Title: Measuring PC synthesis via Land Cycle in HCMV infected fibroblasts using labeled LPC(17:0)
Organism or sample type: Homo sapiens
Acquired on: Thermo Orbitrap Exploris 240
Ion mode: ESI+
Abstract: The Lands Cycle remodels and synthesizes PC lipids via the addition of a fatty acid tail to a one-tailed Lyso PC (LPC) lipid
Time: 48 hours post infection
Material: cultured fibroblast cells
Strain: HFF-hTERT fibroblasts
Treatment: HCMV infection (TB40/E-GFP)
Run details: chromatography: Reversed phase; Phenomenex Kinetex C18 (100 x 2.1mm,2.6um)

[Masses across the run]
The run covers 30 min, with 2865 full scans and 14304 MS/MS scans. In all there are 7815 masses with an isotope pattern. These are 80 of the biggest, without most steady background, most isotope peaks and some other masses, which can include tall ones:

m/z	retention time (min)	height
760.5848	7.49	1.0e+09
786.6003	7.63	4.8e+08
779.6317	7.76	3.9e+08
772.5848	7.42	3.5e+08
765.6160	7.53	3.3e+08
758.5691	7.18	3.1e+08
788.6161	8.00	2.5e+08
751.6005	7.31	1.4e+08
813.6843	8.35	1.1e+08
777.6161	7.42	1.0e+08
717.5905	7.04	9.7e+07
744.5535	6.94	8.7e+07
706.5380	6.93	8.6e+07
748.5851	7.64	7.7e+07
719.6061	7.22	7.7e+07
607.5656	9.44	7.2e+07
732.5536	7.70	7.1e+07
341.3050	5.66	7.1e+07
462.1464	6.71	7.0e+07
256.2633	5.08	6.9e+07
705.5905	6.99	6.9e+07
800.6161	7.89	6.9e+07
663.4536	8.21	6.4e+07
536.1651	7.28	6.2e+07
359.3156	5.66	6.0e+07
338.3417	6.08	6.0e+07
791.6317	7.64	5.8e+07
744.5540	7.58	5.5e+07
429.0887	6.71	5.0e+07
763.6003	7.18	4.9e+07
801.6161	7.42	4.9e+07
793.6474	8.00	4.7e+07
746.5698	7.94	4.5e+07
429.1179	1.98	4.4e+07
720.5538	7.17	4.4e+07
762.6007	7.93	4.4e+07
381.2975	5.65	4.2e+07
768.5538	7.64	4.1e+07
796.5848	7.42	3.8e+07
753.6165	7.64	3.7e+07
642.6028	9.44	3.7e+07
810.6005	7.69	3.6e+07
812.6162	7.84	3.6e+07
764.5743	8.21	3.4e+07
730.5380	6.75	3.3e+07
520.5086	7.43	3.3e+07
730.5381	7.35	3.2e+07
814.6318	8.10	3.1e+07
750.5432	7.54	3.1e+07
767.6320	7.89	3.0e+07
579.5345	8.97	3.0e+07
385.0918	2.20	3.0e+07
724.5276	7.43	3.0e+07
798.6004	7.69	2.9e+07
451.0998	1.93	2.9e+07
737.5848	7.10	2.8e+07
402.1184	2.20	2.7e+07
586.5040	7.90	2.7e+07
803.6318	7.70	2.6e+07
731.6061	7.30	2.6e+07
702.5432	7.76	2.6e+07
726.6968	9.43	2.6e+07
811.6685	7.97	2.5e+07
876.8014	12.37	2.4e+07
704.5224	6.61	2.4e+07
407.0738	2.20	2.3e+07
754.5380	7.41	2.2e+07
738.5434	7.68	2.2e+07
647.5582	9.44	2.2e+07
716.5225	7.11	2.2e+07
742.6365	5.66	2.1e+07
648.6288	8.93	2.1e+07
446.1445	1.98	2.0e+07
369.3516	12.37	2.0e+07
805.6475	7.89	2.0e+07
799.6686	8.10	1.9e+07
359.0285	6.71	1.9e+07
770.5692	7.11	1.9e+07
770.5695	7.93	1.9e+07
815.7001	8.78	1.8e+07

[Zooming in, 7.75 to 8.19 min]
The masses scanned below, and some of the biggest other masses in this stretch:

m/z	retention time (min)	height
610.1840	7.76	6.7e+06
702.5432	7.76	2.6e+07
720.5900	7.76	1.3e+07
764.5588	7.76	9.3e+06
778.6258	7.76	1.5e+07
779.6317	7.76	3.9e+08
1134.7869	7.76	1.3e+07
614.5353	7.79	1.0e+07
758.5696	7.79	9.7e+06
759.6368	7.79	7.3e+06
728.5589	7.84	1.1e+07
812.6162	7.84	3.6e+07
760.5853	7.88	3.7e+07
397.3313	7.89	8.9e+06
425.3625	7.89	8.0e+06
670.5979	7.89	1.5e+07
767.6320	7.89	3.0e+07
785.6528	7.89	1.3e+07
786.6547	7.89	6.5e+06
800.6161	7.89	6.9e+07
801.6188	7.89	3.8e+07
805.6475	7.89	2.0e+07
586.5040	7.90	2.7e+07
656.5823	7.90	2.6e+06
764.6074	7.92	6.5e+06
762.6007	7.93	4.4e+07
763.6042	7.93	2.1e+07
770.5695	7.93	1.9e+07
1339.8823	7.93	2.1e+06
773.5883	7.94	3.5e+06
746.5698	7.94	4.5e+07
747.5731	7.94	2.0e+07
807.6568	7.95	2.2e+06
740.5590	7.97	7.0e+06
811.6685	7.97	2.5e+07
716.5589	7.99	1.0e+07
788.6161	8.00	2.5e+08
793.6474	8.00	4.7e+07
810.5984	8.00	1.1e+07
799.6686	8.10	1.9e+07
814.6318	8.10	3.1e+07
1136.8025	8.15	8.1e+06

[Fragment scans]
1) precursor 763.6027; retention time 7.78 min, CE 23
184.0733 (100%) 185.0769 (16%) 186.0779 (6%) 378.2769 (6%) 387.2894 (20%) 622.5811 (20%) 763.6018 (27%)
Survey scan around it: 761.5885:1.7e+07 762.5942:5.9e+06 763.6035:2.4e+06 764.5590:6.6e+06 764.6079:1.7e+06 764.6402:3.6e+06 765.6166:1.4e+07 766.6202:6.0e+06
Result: Best ion formula, uncertain: C42H85NO8P+. (p = 0.87) Likely class: Glycerophospholipids. What was isolated is the M+1 isotope of that ion.

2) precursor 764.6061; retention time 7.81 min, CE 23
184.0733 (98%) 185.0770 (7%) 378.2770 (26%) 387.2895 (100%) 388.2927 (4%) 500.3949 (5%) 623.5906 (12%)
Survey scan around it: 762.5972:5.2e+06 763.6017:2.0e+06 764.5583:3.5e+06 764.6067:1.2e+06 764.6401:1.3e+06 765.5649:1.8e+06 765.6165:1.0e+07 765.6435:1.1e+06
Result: Best ion formula, uncertain: C42H85NO8P+. What was isolated is the M+2 isotope of that ion. (p = 0.55) The spectrum may be mixed.

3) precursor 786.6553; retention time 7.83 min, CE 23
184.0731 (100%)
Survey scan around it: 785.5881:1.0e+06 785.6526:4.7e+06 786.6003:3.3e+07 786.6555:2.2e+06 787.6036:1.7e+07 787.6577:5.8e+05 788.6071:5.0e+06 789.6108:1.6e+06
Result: Probably SM 40:2;O2, C45H89N2O6P, as [M+H]+. What was isolated is the M+1 isotope of that ion. (p = 0.90) The spectrum may be mixed.

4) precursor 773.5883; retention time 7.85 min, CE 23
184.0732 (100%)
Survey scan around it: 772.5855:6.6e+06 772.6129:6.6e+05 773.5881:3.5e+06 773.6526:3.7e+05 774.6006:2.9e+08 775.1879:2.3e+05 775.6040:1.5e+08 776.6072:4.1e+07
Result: Best ion formula, uncertain: C43H83NO8P+.

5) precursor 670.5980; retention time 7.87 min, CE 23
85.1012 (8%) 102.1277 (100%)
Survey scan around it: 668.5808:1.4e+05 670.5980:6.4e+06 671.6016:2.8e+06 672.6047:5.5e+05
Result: Best ion formula, uncertain: C40H80NO6+. This scan alone may not settle the call. (p = 0.74)

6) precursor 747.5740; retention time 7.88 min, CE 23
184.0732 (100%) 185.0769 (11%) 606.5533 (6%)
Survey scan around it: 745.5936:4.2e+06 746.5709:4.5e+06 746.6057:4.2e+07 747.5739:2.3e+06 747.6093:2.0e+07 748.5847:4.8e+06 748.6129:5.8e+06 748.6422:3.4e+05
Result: The ion is C41H81NO8P+. (p = 0.98) Likely class: Glycerophospholipids. What was isolated is the M+1 isotope of that ion. The spectrum may be mixed.

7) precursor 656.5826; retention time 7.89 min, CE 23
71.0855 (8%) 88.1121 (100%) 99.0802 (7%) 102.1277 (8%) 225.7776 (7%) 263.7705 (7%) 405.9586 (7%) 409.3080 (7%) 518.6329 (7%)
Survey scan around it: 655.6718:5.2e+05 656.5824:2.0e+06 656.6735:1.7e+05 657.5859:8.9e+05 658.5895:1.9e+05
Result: Best ion formula, uncertain: C39H78NO6+. This scan alone may not settle the call. (p = 0.72)

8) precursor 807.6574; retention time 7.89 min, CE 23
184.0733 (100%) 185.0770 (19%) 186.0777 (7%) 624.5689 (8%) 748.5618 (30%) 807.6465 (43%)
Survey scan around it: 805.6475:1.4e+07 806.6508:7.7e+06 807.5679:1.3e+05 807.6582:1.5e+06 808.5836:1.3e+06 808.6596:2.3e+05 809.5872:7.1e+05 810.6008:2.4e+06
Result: The ion is C44H92N2O8P+. (p = 0.98) Likely class: Glycerophospholipids. This scan alone may not settle the call.

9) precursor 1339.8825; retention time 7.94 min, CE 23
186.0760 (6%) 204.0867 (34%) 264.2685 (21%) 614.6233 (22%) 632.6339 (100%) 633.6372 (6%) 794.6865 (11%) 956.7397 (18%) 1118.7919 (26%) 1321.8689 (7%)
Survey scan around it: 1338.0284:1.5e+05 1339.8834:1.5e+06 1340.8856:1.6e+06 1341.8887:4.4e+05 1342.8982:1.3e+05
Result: Assigned product ions: 1118.7919 C60H112NO17+, 204.0867 C8H14NO5+. The ion is C68H127N2O23+. Some main peaks are unassigned, so the spectrum may be mixed.

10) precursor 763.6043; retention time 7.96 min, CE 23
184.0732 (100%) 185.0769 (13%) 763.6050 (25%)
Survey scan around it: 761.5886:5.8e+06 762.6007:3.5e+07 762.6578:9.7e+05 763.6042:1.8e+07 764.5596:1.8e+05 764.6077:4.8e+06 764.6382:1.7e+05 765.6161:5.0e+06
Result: Probably PC 34:0, C42H84NO8P, as [M+H]+. What was isolated is the M+1 isotope of that ion. (p = 0.87)

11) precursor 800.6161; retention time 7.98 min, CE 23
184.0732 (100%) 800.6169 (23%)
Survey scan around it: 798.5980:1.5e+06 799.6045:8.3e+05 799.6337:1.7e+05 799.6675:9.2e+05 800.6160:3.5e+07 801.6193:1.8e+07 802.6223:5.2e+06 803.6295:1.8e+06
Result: Best ion formula, uncertain: C45H87NO8P+.

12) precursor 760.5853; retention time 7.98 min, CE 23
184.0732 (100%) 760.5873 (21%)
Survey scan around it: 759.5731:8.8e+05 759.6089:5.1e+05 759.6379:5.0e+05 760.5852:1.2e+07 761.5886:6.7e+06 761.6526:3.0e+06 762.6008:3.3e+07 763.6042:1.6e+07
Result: Likely formula C42H82NO8P ([M+H]+, ion C42H83NO8P+). (p = 0.89) Likely class: Glycerophospholipids.

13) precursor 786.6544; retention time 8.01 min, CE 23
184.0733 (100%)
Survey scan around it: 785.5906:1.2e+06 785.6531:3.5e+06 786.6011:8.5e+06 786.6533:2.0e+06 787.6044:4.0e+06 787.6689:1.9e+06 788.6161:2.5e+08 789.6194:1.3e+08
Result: Probably SM 40:2;O2, C45H89N2O6P, as [M+H]+. What was isolated is the M+1 isotope of that ion. (p = 0.85) The spectrum may be mixed.

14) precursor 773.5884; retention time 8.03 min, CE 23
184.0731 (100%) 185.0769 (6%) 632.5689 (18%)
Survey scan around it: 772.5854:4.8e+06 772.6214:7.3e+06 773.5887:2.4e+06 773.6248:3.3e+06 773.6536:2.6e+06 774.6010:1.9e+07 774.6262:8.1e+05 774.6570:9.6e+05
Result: The ion is C43H83NO8P+. (p = 0.98) Likely class: Glycerophospholipids. What was isolated is the M+1 isotope of that ion. The spectrum may be mixed.

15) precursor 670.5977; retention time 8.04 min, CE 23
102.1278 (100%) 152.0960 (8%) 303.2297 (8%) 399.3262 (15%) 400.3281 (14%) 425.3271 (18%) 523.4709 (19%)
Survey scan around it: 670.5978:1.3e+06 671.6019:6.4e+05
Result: The ion is C40H80NO6+. (p = 0.97) Likely class: Glycerolipids. This scan alone may not settle the call.

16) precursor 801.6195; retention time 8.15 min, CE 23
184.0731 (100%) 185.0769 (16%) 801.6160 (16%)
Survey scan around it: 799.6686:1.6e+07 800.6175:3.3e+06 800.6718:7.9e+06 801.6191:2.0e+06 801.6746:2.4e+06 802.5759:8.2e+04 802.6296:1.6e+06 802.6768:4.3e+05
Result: Best ion formula, uncertain: C45H87NO8P+. The spectrum may be mixed.

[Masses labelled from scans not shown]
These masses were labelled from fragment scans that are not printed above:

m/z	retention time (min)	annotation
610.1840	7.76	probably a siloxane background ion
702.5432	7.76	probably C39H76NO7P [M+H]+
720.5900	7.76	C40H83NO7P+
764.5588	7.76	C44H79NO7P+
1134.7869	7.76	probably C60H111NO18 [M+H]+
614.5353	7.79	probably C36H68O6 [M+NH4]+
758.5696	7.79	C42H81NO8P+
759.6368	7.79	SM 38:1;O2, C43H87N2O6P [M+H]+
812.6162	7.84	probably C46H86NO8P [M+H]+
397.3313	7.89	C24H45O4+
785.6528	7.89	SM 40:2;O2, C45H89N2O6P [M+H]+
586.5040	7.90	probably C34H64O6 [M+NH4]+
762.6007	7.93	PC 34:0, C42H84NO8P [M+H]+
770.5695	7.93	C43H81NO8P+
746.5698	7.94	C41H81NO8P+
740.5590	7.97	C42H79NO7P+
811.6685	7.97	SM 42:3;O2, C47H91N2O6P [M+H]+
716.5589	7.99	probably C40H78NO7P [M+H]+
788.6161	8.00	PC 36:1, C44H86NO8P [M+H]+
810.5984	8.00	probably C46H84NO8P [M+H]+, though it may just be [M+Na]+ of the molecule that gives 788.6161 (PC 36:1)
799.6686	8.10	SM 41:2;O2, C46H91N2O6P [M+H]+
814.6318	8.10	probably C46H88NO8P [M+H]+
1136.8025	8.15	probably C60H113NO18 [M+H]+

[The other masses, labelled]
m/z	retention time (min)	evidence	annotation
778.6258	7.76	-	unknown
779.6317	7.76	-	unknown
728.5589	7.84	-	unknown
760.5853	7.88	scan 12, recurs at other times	probably C42H82NO8P [M+H]+ (perhaps background, or a peak's tail)
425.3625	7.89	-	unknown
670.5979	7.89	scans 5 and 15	tentatively C40H80NO6+
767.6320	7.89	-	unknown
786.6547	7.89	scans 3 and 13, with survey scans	probably an isotope peak of 785.6528
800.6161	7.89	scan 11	tentatively C45H87NO8P+
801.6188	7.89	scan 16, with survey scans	probably an isotope peak of 800.6161
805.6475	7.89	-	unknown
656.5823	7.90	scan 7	tentatively C39H78NO6+
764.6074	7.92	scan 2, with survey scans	probably an isotope peak of 762.6007
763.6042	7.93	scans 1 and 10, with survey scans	probably an isotope peak of 762.6007
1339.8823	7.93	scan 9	probably C68H127N2O23+ (the spectrum may be mixed)
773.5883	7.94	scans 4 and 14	perhaps an isotope peak of C43H83NO8P+
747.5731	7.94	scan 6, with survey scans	probably an isotope peak of 746.5698
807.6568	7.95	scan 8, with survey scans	probably an isotope peak of 805.6475, and not the ion that its scan alone suggests
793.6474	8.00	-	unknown